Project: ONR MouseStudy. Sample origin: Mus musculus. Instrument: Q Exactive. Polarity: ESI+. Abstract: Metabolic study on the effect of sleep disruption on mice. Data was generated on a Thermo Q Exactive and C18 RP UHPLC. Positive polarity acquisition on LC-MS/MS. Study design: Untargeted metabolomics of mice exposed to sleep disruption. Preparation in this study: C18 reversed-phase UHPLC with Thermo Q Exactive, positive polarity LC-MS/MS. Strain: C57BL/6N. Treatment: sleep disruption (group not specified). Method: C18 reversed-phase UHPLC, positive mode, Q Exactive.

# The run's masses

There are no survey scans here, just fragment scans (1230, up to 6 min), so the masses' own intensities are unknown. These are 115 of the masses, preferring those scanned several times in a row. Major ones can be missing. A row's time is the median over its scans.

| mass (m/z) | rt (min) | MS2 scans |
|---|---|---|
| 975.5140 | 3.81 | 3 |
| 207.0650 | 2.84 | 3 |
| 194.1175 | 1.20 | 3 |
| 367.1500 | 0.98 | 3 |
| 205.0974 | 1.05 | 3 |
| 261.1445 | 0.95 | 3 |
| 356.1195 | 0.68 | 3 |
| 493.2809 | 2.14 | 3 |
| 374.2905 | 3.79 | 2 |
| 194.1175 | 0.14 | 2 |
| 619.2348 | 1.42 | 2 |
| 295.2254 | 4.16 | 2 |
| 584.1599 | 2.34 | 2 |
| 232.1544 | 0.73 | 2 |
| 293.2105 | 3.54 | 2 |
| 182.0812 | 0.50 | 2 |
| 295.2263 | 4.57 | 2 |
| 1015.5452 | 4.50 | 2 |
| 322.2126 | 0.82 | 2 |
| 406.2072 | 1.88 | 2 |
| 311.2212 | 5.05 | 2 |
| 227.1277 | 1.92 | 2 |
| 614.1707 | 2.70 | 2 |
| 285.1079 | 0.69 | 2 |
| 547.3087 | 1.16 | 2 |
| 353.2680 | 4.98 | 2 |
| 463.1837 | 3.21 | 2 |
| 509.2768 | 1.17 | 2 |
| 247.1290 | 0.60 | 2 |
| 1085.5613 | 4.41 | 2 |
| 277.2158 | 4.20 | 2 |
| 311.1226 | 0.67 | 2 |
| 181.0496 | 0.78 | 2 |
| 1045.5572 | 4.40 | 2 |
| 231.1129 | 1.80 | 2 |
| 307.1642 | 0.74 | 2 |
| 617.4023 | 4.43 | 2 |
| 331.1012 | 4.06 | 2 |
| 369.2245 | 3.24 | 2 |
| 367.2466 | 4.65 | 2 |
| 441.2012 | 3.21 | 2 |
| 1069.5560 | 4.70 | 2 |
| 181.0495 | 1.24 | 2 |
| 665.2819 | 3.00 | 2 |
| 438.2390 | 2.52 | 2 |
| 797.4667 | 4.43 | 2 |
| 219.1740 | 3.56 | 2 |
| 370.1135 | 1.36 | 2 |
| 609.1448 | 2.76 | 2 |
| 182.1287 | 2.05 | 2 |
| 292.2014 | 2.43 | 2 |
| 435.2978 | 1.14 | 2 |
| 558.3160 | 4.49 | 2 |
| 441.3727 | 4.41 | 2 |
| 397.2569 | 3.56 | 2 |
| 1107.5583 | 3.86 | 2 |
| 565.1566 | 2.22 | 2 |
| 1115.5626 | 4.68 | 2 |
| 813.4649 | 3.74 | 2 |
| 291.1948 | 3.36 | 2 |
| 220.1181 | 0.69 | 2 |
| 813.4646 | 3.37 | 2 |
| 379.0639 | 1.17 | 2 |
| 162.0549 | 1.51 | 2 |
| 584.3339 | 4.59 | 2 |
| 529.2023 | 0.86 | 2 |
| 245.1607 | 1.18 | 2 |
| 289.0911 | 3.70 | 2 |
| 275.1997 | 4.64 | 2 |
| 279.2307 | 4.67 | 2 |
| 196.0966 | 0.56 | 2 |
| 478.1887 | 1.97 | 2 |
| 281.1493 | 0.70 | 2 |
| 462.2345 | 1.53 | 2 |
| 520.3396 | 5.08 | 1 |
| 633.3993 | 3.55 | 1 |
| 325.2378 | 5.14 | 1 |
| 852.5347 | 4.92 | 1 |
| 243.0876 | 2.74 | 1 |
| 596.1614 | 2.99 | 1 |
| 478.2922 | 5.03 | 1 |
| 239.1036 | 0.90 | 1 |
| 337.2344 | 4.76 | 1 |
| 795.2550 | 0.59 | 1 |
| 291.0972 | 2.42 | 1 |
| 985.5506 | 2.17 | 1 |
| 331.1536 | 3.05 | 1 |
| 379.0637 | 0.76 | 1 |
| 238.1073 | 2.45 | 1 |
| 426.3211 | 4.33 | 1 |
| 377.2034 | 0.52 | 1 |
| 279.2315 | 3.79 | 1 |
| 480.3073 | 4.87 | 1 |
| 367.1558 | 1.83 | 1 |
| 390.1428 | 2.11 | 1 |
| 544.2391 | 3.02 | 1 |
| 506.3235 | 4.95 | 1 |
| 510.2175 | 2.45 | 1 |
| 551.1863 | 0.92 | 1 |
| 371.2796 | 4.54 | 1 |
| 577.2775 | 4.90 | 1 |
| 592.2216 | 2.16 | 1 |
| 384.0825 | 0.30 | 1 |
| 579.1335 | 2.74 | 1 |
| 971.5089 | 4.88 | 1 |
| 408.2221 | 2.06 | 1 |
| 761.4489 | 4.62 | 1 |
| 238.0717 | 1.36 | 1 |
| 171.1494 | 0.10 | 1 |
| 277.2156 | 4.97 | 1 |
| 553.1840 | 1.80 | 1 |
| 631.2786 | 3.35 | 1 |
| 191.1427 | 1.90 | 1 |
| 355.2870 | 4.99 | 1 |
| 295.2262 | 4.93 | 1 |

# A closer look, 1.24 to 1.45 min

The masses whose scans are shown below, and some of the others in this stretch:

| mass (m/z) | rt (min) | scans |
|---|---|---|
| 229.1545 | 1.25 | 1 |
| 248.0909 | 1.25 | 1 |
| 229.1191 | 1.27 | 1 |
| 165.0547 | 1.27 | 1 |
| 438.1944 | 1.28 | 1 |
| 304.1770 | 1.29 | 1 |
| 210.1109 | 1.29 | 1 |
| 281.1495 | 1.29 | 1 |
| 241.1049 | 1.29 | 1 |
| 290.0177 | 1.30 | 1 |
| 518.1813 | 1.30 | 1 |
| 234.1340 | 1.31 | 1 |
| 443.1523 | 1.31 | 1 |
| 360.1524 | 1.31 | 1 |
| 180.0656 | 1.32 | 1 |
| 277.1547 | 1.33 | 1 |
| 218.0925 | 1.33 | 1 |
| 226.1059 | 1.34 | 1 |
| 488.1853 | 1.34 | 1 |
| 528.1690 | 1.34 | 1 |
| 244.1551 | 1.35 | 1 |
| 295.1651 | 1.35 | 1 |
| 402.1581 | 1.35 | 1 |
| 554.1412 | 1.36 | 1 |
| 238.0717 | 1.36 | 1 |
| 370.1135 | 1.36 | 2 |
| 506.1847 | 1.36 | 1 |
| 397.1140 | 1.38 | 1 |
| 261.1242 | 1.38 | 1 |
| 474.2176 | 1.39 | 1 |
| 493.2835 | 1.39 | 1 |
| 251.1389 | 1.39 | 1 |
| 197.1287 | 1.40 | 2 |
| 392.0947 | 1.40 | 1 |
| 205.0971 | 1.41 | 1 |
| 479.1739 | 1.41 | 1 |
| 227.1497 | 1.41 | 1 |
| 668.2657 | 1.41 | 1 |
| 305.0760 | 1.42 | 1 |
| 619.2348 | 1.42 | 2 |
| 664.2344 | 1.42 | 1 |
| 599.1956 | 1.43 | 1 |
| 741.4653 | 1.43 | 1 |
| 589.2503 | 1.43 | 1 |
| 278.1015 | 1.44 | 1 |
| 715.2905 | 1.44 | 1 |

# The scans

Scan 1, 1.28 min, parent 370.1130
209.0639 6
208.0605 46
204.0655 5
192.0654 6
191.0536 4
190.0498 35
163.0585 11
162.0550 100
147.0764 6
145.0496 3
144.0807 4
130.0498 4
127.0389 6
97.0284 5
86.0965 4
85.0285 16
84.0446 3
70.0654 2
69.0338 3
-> C16H20NO9+; most likely C16H19NO9 as [M+H]+. No structure assigned.
Peak assignments: m/z 85.0285 C4H5O2+ | m/z 86.0965 C5H12N+ | m/z 97.0284 C5H5O2+ | m/z 127.0389 C6H7O3+ | m/z 144.0807 C10H10N+ | m/z 162.0550 C9H8NO2+ | m/z 190.0498 C10H8NO3+ | m/z 192.0654 C10H10NO3+ | m/z 204.0655 C11H10NO3+ | m/z 208.0605 C10H10NO4+
Possible structures for C16H19NO9 [M+H]+ (probability): 7-hydroxy-2-oxindole-3-acetic acid beta-glucoside, O=C(O)CC1C(=O)Nc2c(OC3OC(CO)C(O)C(O)C3O)cccc21 0.15 | none of these 0.85

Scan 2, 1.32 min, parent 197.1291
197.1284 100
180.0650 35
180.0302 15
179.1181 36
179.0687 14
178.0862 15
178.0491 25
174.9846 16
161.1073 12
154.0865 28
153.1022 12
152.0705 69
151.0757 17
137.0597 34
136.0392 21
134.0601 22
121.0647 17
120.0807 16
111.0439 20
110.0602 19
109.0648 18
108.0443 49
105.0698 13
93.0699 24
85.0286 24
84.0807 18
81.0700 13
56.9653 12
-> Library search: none. Tentative formulas, best first: C10H17N2O2+, score 0.70. If C10H17N2O2+: assigned ions: 179.1181 C10H15N2O+, 161.1073 C10H13N2+, 154.0865 C8H12NO2+, 153.1022 C8H13N2O+, 152.0705 C8H10NO2+, 151.0757 C9H11O2+, 137.0597 C8H9O2+, 134.0601 C8H8NO+, 121.0647 C8H9O+, 120.0807 C8H10N+, 111.0439 C6H7O2+, 110.0602 C6H8NO+, 109.0648 C7H9O+, 108.0443 C6H6NO+, 105.0698 C8H9+, 93.0699 C7H9+, 85.0286 C4H5O2+, 84.0807 C5H10N+, 81.0700 C6H9+. Neutral losses: H2O to 179.1181, 2 H2O to 161.1073, C2H7N to 152.0705.

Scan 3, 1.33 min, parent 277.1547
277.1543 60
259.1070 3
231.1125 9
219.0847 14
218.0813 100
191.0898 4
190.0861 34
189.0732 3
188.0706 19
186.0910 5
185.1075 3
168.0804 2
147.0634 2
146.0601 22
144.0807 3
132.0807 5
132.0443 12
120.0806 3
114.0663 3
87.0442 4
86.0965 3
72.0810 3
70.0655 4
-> Best ion formula, uncertain: C15H21N2O3+.
Peak assignments: m/z 70.0655 C4H8N+ | m/z 87.0442 C4H7O2+ | m/z 132.0443 C8H6NO+ | m/z 132.0807 C9H10N+ | m/z 146.0601 C9H8NO+ | m/z 186.0910 C12H12NO+ | m/z 188.0706 C11H10NO2+ | m/z 190.0861 C11H12NO2+ | m/z 218.0813 C12H12NO3+ | m/z 231.1125 C13H15N2O2+ | m/z 277.1543 C15H21N2O3+ (precursor)

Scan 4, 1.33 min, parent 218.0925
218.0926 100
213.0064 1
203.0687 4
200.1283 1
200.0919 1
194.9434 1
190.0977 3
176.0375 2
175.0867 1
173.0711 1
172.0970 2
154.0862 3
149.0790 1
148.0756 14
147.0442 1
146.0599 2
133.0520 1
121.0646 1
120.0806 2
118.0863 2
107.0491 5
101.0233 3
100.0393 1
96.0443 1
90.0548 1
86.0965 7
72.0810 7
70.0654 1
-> Tentatively CN1C(=N)NC(=O)C1=Cc1ccc(O)cc1 (C11H11N3O2, [M+H]+). Class: Carboxylic acids and derivatives.
Peak assignments: m/z 70.0654 C4H8N+ | m/z 90.0548 C3H8NO2+ | m/z 96.0443 C5H6NO+ | m/z 100.0393 C4H6NO2+ | m/z 107.0491 C7H7O+ | m/z 120.0806 C8H10N+ | m/z 121.0646 C8H9O+ | m/z 146.0599 C9H8NO+ | m/z 147.0442 C9H7O2+ | m/z 148.0756 C9H10NO+ | m/z 173.0711 C10H9N2O+ | m/z 175.0867 C10H11N2O+ | m/z 190.0977 C10H12N3O+ | m/z 203.0687 C10H9N3O2+• | m/z 218.0926 C11H12N3O2+ (precursor)
Possible structures for C11H11N3O2 [M+H]+ (probability): CN1C(=N)NC(=O)C1=Cc1ccc(O)cc1 0.51 | none of these 0.49

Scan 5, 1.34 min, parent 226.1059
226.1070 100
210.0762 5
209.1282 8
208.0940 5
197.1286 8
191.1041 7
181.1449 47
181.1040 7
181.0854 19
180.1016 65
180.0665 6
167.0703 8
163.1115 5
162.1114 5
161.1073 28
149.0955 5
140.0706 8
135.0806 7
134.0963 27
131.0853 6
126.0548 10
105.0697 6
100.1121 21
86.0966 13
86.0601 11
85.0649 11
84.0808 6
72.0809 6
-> C11H16NO4+; most likely C11H15NO4 as [M+H]+. No structure assigned.
Peak assignments: m/z 72.0809 C4H10N+ | m/z 84.0808 C5H10N+ | m/z 85.0649 C5H9O+ | m/z 86.0601 C4H8NO+ | m/z 86.0966 C5H12N+ | m/z 105.0697 C8H9+ | m/z 126.0548 C6H8NO2+ | m/z 131.0853 C10H11+ | m/z 134.0963 C9H12N+ | m/z 135.0806 C9H11O+ | m/z 140.0706 C7H10NO2+ | m/z 149.0955 C10H13O+ | m/z 167.0703 C9H11O3+ | m/z 180.0665 C9H10NO3+ | m/z 180.1016 C10H14NO2+ | m/z 181.0854 C10H13O3+ | m/z 210.0762 C10H12NO4+ | m/z 226.1070 C11H16NO4+ (precursor)

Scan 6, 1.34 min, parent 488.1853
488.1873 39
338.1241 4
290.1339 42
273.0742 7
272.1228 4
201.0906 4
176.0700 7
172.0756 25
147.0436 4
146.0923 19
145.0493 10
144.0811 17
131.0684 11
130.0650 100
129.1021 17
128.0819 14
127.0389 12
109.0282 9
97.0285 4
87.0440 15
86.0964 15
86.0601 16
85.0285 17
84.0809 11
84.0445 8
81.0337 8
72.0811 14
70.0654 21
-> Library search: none. Tentative formulas, best first: C20H30N3O11+, score 0.10. Low-mass fragments fit 144.0811 C10H10N+, 130.0650 C9H8N+, 87.0440 C4H7O2+, 86.0964 C5H12N+, 86.0601 C4H8NO+, 85.0285 C4H5O2+, 84.0809 C5H10N+, 84.0445 C4H6NO+, 72.0811 C4H10N+, 70.0654 C4H8N+. Possible markers: 130.0650 (indole methylene), 70.0654 (proline immonium).

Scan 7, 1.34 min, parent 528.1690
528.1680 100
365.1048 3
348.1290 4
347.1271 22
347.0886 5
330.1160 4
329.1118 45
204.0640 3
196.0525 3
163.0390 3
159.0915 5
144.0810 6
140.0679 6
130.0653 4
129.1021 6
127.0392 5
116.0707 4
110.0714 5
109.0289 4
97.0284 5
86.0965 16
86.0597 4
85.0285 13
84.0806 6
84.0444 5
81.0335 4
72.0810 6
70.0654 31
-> C21H31NNaO13+; most likely C21H31NO13 as [M+Na]+. No structure assigned. Another ion of the same compound would help confirm this.
Peak assignments: m/z 70.0654 C4H8N+ | m/z 72.0810 C4H10N+ | m/z 81.0335 C5H5O+ | m/z 84.0444 C4H6NO+ | m/z 84.0806 C5H10N+ | m/z 85.0285 C4H5O2+ | m/z 86.0597 C4H8NO+ | m/z 86.0965 C5H12N+ | m/z 97.0284 C5H5O2+ | m/z 109.0289 C6H5O2+ | m/z 116.0707 C5H10NO2+ | m/z 127.0392 C6H7O3+ | m/z 130.0653 C9H8N+ | m/z 140.0679 C5H11NNaO2+ | m/z 144.0810 C10H10N+ | m/z 163.0390 C9H7O3+ | m/z 204.0640 C9H11NNaO3+ | m/z 329.1118 C14H19NO8+• | m/z 365.1048 C12H22NaO11+ | m/z 528.1680 C21H31NNaO13+ (precursor)

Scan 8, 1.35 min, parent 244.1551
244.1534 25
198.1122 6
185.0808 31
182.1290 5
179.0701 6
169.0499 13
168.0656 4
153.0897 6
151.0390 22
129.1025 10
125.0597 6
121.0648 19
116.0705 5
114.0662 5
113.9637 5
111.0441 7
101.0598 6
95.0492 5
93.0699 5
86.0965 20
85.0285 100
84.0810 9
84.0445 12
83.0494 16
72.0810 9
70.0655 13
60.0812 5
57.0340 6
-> CAR 5:1, C12H21NO4, [M+H]+; acylcarnitine by its class-specific fragments.
Peak assignments: m/z 57.0340 C3H5O+ | m/z 60.0812 C3H10N+ | m/z 70.0655 C4H8N+ | m/z 72.0810 C4H10N+ | m/z 83.0494 C5H7O+ | m/z 84.0445 C4H6NO+ | m/z 84.0810 C5H10N+ | m/z 85.0285 C4H5O2+ | m/z 86.0965 C5H12N+ | m/z 93.0699 C7H9+ | m/z 95.0492 C6H7O+ | m/z 101.0598 C5H9O2+ | m/z 111.0441 C6H7O2+ | m/z 116.0705 C5H10NO2+ | m/z 121.0648 C8H9O+ | m/z 125.0597 C7H9O2+ | m/z 185.0808 C9H13O4+ | m/z 198.1122 C10H16NO3+ | m/z 244.1534 C12H22NO4+ (precursor)

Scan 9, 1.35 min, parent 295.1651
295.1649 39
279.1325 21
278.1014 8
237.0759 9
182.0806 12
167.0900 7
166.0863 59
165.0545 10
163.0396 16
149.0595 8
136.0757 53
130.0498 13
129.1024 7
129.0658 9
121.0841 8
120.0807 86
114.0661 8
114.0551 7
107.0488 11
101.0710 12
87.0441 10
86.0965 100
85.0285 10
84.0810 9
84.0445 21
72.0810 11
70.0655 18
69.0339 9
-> Likely H-Tyr-Leu-OH, CC(C)CC(NC(=O)C(N)Cc1ccc(O)cc1)C(=O)O or a close isomer (C15H22N2O4, [M+H]+). Class: Carboxylic acids and derivatives.
Peak assignments: m/z 69.0339 C4H5O+ | m/z 70.0655 C4H8N+ | m/z 72.0810 C4H10N+ | m/z 84.0445 C4H6NO+ | m/z 84.0810 C5H10N+ | m/z 85.0285 C4H5O2+ | m/z 86.0965 C5H12N+ | m/z 87.0441 C4H7O2+ | m/z 101.0710 C4H9N2O+ | m/z 107.0488 C7H7O+ | m/z 114.0551 C5H8NO2+ | m/z 120.0807 C8H10N+ | m/z 129.0658 C5H9N2O2+ | m/z 129.1024 C6H13N2O+ | m/z 130.0498 C5H8NO3+ | m/z 136.0757 C8H10NO+ | m/z 149.0595 C9H9O2+ | m/z 163.0396 C9H7O3+ | m/z 165.0545 C9H9O3+ | m/z 166.0863 C9H12NO2+ | m/z 182.0806 C9H12NO3+ | m/z 279.1325 C14H19N2O4+ | m/z 295.1649 C15H23N2O4+ (precursor)

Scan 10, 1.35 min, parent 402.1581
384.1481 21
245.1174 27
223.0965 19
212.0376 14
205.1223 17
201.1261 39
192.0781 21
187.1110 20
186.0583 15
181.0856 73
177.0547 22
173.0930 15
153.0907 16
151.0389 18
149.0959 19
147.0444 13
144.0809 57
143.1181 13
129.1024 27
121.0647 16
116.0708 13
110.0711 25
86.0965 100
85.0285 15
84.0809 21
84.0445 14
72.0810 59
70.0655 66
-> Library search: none. Tentative formulas, best first: C20H25N3O4P+, score 0.56; C21H25ClN3O3+, score 0.41. Top candidate: [M+H]+ of C20H24N3O4P. If C20H25N3O4P+: peaks explained: 384.1481 C20H23N3O3P+, 192.0781 C7H15NO3P+, 187.1110 C13H15O+, 149.0959 C10H13O+, 144.0809 C10H10N+, 143.1181 C7H15N2O+, 129.1024 C6H13N2O+, 121.0647 C8H9O+, 110.0711 C5H8N3+, 86.0965 C5H12N+, 84.0809 C5H10N+, 84.0445 C4H6NO+, 72.0810 C4H10N+, 70.0655 C4H8N+. Neutral losses: H2O to 384.1481.

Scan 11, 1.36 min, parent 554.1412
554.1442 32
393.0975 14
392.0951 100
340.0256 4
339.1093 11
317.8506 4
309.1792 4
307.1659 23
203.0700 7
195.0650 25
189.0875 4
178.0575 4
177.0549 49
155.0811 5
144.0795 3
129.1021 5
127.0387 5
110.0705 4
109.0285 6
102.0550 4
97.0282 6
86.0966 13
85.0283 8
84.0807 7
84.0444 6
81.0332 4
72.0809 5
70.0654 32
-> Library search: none. Formula: undetermined. Low-mass fragments fit 86.0966 C5H12N+, 85.0283 C4H5O2+, 84.0807 C5H10N+, 84.0444 C4H6NO+, 72.0809 C4H10N+, 70.0654 C4H8N+. Possible markers: 70.0654 (proline immonium).

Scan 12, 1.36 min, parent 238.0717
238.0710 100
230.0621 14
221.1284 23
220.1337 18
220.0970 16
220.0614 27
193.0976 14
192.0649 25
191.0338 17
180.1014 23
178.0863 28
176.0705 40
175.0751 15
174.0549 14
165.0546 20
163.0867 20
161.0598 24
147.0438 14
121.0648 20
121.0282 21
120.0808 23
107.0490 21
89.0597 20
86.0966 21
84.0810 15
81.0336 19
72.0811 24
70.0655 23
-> Best ion formula, uncertain: C11H12NO5+.
Peak assignments: m/z 70.0655 C4H8N+ | m/z 81.0336 C5H5O+ | m/z 107.0490 C7H7O+ | m/z 120.0808 C8H10N+ | m/z 121.0282 C7H5O2+ | m/z 121.0648 C8H9O+ | m/z 147.0438 C9H7O2+ | m/z 161.0598 C10H9O2+ | m/z 165.0546 C9H9O3+ | m/z 174.0549 C10H8NO2+ | m/z 176.0705 C10H10NO2+ | m/z 191.0338 C10H7O4+ | m/z 192.0649 C10H10NO3+ | m/z 220.0614 C11H10NO4+ | m/z 238.0710 C11H12NO5+ (precursor)

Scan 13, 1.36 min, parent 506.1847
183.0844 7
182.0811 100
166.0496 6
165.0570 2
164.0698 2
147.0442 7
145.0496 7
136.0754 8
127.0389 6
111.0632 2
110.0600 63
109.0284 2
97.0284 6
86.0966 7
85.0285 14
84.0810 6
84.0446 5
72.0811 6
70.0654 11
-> Appears at about the same time as scan 7, and together they fit one molecule, C21H31NO13, as [M+Na]+ there and [M+H]+ here. The ion is then C21H32NO13+.
Peak assignments: m/z 70.0654 C4H8N+ | m/z 72.0811 C4H10N+ | m/z 84.0446 C4H6NO+ | m/z 84.0810 C5H10N+ | m/z 85.0285 C4H5O2+ | m/z 86.0966 C5H12N+ | m/z 97.0284 C5H5O2+ | m/z 110.0600 C6H8NO+ | m/z 127.0389 C6H7O3+ | m/z 136.0754 C8H10NO+ | m/z 145.0496 C6H9O4+ | m/z 147.0442 C9H7O2+ | m/z 166.0496 C8H8NO3+ | m/z 182.0811 C9H12NO3+

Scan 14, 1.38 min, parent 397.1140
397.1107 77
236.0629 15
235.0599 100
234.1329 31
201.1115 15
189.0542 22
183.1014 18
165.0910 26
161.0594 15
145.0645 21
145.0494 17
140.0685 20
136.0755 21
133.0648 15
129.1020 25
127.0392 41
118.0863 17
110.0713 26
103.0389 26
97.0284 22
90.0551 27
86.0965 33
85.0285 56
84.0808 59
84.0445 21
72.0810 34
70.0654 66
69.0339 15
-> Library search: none. Tentative formulas, best first: C19H17N4O6+, score 0.17. Neutral losses: C6H10O5 to 235.0599. Low-mass fragments fit 118.0863 C5H12NO2+, 103.0389 C4H7O3+, 90.0551 C3H8NO2+, 86.0965 C5H12N+, 85.0285 C4H5O2+, 84.0808 C5H10N+, 84.0445 C4H6NO+, 72.0810 C4H10N+, 70.0654 C4H8N+, 69.0339 C4H5O+. Possible markers: 86.0965 (leucine or isoleucine immonium), 84.0808 (lysine or pipecolate immonium), 84.0445 (glutamate or glutamine fragment).

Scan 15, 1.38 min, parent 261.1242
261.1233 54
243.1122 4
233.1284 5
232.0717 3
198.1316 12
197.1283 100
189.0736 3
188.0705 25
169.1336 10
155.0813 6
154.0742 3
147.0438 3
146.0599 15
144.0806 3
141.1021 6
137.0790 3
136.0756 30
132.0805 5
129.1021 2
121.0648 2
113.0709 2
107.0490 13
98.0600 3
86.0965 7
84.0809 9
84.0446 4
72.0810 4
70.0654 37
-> [M+H]+ of C14H16N2O3. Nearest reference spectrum cyclo(tyrosyl-prolyl), C1CC2C(=O)NC(Cc3ccc(O)cc3)C(=O)N2C1; the fit is partial, so an isomer is as likely. (Organic acids and derivatives > Carboxylic acids and derivatives).
Peak assignments: m/z 70.0654 C4H8N+ | m/z 84.0446 C4H6NO+ | m/z 107.0490 C7H7O+ | m/z 136.0756 C8H10NO+ | m/z 141.1021 C7H13N2O+ | m/z 155.0813 C7H11N2O2+ | m/z 261.1233 C14H17N2O3+ (precursor)

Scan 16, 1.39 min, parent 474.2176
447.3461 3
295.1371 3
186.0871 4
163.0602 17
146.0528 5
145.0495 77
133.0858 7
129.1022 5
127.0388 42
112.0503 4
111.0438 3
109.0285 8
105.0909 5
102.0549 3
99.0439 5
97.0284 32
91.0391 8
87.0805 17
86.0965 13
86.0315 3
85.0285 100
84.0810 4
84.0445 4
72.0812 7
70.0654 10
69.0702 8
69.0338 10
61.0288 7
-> C18H36NO13+; most likely C18H32O13 as [M+NH4]+. No structure assigned. Class: Fatty Acyls.
Peak assignments: m/z 61.0288 C2H5O2+ | m/z 69.0338 C4H5O+ | m/z 69.0702 C5H9+ | m/z 85.0285 C4H5O2+ | m/z 87.0805 C5H11O+ | m/z 91.0391 C3H7O3+ | m/z 97.0284 C5H5O2+ | m/z 99.0439 C5H7O2+ | m/z 105.0909 C5H13O2+ | m/z 109.0285 C6H5O2+ | m/z 127.0388 C6H7O3+ | m/z 133.0858 C6H13O3+ | m/z 145.0495 C6H9O4+ | m/z 163.0602 C6H11O5+

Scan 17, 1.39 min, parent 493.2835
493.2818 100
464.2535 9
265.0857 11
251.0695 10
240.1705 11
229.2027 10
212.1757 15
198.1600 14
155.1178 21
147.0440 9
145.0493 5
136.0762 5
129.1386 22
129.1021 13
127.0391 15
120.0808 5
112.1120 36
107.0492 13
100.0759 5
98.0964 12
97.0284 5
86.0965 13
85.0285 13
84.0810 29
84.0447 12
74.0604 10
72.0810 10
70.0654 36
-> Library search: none. Formula: undetermined. Low-mass fragments fit 136.0762 C8H10NO+, 129.1386 C7H17N2+, 120.0808 C8H10N+, 112.1120 C7H14N+, 100.0759 C5H10NO+, 98.0964 C6H12N+, 86.0965 C5H12N+, 85.0285 C4H5O2+, 84.0810 C5H10N+, 84.0447 C4H6NO+, 74.0604 C3H8NO+, 72.0810 C4H10N+, 70.0654 C4H8N+. Possible markers: 86.0965 (leucine or isoleucine immonium), 84.0810 (lysine or pipecolate immonium), 84.0447 (glutamate or glutamine fragment).

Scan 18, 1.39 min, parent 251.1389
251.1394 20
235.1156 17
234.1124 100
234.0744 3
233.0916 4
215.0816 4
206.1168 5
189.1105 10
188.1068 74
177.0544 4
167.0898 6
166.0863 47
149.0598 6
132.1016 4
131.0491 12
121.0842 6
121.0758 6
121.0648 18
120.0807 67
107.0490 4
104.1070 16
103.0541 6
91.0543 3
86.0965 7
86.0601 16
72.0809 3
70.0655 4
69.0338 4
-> C13H19N2O3+; most likely C13H18N2O3 as [M+H]+. No structure assigned. Class: Carboxylic acids and derivatives.
Peak assignments: m/z 70.0655 C4H8N+ | m/z 86.0601 C4H8NO+ | m/z 86.0965 C5H12N+ | m/z 103.0541 C8H7+ | m/z 104.1070 C5H14NO+ | m/z 120.0807 C8H10N+ | m/z 121.0648 C8H9O+ | m/z 121.0758 C7H9N2+ | m/z 131.0491 C9H7O+ | m/z 149.0598 C9H9O2+ | m/z 166.0863 C9H12NO2+ | m/z 188.1068 C12H14NO+ | m/z 206.1168 C12H16NO2+ | m/z 234.1124 C13H16NO3+ | m/z 251.1394 C13H19N2O3+ (precursor)
Possible structures for C13H18N2O3 [M+H]+ (probability): 2-(4-aminobutanoylamino)-3-phenylpropanoic acid, NCCCC(=O)NC(Cc1ccccc1)C(=O)O (in silico) 0.21 | none of these 0.79

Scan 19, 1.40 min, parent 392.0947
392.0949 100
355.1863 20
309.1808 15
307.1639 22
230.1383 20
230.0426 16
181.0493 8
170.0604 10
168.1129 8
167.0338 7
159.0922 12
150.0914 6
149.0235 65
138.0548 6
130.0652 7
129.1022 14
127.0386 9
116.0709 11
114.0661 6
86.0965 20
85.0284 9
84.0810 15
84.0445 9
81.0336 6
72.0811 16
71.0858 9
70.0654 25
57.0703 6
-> Comes out with scan 1, and the two masses fit one molecule, C16H19NO9, as [M+H]+ there and [M+Na]+ here. The ion is then C16H19NNaO9+.
Peak assignments: m/z 57.0703 C4H9+ | m/z 70.0654 C4H8N+ | m/z 71.0858 C5H11+ | m/z 72.0811 C4H10N+ | m/z 81.0336 C5H5O+ | m/z 84.0445 C4H6NO+ | m/z 84.0810 C5H10N+ | m/z 85.0284 C4H5O2+ | m/z 86.0965 C5H12N+ | m/z 116.0709 C5H10NO2+ | m/z 127.0386 C6H7O3+ | m/z 130.0652 C9H8N+ | m/z 138.0548 C7H8NO2+ | m/z 149.0235 C8H5O3+ | m/z 150.0914 C9H12NO+ | m/z 167.0338 C8H7O4+ | m/z 170.0604 C11H8NO+ | m/z 181.0493 C9H9O4+ | m/z 230.0426 C10H9NNaO4+ | m/z 392.0949 C16H19NNaO9+ (precursor)

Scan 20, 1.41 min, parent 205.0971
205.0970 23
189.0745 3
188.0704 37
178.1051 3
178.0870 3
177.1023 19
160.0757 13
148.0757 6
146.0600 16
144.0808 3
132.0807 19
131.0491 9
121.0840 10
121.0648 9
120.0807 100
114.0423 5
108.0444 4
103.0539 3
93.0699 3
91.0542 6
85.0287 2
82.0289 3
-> The ion is C11H13N2O2+.
Peak assignments: m/z 91.0542 C7H7+ | m/z 108.0444 C6H6NO+ | m/z 120.0807 C8H10N+ | m/z 121.0648 C8H9O+ | m/z 131.0491 C9H7O+ | m/z 132.0807 C9H10N+ | m/z 146.0600 C9H8NO+ | m/z 148.0757 C9H10NO+ | m/z 160.0757 C10H10NO+ | m/z 177.1023 C10H13N2O+ | m/z 188.0704 C11H10NO2+ | m/z 205.0970 C11H13N2O2+ (precursor)
Possible structures for C11H12N2O2 [M+H]+ (probability): O=C1CNC(=O)C(Cc2ccccc2)N1 0.25 | none of these 0.75

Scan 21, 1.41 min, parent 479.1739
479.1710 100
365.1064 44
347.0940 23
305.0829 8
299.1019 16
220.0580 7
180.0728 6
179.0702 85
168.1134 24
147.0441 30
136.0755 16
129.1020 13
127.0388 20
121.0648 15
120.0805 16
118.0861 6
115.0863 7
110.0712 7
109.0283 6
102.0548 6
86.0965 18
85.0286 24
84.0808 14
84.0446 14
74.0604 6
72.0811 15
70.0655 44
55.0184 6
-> Elutes with scan 16, and together they fit one molecule, C18H32O13, as [M+NH4]+ there and [M+Na]+ here. Without that clue: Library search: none. Formula: undetermined. Low-mass fragments fit 120.0805 C8H10N+, 118.0861 C5H12NO2+, 115.0863 C5H11N2O+, 102.0548 C4H8NO2+, 86.0965 C5H12N+, 85.0286 C4H5O2+, 84.0808 C5H10N+, 84.0446 C4H6NO+, 74.0604 C3H8NO+, 72.0811 C4H10N+, 70.0655 C4H8N+, 55.0184 C3H3O+. Possible markers: 120.0805 (phenylalanine immonium), 86.0965 (leucine or isoleucine immonium), 84.0808 (lysine or pipecolate immonium).

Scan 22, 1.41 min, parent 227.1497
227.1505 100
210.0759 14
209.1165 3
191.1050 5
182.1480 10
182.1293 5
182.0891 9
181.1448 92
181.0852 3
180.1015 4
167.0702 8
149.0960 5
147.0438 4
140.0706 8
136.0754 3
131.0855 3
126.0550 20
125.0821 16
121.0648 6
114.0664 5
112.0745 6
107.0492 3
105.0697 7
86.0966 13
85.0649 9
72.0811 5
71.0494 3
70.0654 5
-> Best ion formula, uncertain: C10H19N4O2+.
Peak assignments: m/z 70.0654 C4H8N+ | m/z 72.0811 C4H10N+ | m/z 85.0649 C5H9O+ | m/z 86.0966 C5H12N+ | m/z 105.0697 C8H9+ | m/z 114.0664 C4H8N3O+ | m/z 121.0648 C8H9O+ | m/z 125.0821 C5H9N4+ | m/z 126.0550 C6H8NO2+ | m/z 140.0706 C7H10NO2+ | m/z 181.1448 C9H17N4+ | m/z 182.1293 C9H16N3O+ | m/z 227.1505 C10H19N4O2+ (precursor)

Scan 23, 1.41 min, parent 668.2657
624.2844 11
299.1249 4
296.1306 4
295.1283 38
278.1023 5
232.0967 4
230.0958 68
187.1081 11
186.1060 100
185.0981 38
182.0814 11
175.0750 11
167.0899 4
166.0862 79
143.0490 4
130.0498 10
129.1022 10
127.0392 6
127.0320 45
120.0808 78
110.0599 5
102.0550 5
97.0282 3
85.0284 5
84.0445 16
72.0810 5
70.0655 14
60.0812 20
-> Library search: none. Formula: undetermined. Low-mass fragments fit 130.0498 C5H8NO3+, 127.0392 C6H7O3+, 120.0808 C8H10N+, 84.0445 C4H6NO+, 70.0655 C4H8N+, 60.0812 C3H10N+. Possible markers: 120.0808 (phenylalanine immonium), 84.0445 (glutamate or glutamine fragment).

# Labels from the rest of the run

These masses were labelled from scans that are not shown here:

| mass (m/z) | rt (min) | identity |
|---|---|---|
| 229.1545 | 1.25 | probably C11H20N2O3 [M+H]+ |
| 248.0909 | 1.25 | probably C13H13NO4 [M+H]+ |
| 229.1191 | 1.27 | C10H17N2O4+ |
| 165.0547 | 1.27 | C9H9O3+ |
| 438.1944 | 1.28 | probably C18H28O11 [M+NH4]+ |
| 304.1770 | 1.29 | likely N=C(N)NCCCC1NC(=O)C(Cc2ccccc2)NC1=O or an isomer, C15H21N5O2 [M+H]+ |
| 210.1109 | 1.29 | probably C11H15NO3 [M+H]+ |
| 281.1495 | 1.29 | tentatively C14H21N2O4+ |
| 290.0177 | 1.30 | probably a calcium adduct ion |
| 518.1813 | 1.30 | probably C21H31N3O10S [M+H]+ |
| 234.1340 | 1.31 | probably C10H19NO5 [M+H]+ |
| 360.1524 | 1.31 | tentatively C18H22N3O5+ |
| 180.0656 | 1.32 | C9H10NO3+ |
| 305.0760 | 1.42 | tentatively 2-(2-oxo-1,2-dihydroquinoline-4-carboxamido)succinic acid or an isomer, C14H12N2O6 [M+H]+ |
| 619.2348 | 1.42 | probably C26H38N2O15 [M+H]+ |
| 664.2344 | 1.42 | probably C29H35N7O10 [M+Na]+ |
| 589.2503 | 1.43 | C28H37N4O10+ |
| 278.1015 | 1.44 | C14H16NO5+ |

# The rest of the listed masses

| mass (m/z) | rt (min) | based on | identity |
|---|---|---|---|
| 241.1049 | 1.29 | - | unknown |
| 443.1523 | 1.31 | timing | probably [M+Na]+ of the molecule that gives 438.1944 (C18H28O11) |
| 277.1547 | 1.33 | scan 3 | tentatively C15H21N2O3+ |
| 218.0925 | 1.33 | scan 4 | tentatively CN1C(=N)NC(=O)C1=Cc1ccc(O)cc1, C11H11N3O2 [M+H]+ |
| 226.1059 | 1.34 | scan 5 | probably C11H15NO4 [M+H]+ |
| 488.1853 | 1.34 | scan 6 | unknown |
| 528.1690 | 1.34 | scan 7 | probably C21H31NO13 [M+Na]+ |
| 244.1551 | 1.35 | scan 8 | CAR 5:1, C12H21NO4 [M+H]+ |
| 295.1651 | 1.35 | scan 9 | likely H-Tyr-Leu-OH or an isomer, C15H22N2O4 [M+H]+ |
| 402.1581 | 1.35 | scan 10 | unknown |
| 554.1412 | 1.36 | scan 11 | unknown |
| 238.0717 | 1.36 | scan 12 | tentatively C11H12NO5+ |
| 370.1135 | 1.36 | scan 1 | probably C16H19NO9 [M+H]+ |
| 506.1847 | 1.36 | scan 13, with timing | probably [M+H]+ of the molecule that gives 528.1690 (C21H31NO13) |
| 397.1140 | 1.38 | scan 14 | unknown |
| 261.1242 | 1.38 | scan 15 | tentatively cyclo(tyrosyl-prolyl) or an isomer, C14H16N2O3 [M+H]+ |
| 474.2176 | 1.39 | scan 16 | probably C18H32O13 [M+NH4]+ |
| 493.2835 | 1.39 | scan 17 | unknown |
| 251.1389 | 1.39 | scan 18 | probably C13H18N2O3 [M+H]+ |
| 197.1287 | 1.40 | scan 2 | unknown |
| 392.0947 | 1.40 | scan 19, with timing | probably [M+Na]+ of the molecule that gives 370.1135 (C16H19NO9) |
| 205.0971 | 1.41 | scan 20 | C11H13N2O2+ |
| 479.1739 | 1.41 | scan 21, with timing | probably [M+Na]+ of the molecule that gives 474.2176 (C18H32O13) |
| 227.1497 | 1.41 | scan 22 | tentatively C10H19N4O2+ |
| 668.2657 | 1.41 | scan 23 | unknown |
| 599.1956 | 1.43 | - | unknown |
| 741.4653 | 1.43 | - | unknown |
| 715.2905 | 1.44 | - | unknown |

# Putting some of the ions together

- At 1.28 min, 2 masses probably come from one molecule, C18H28O11: 438.1944 [M+NH4]+ and 443.1523 [M+Na]+.
- At 1.34 min, 2 masses probably come from one molecule, C21H31NO13: 528.1690 [M+Na]+ and 506.1847 [M+H]+.
- At 1.36 min, 2 masses probably come from one molecule, C16H19NO9: 370.1135 [M+H]+ and 392.0947 [M+Na]+.
- At 1.39 min, 2 masses probably come from one molecule, C18H32O13: 474.2176 [M+NH4]+ and 479.1739 [M+Na]+.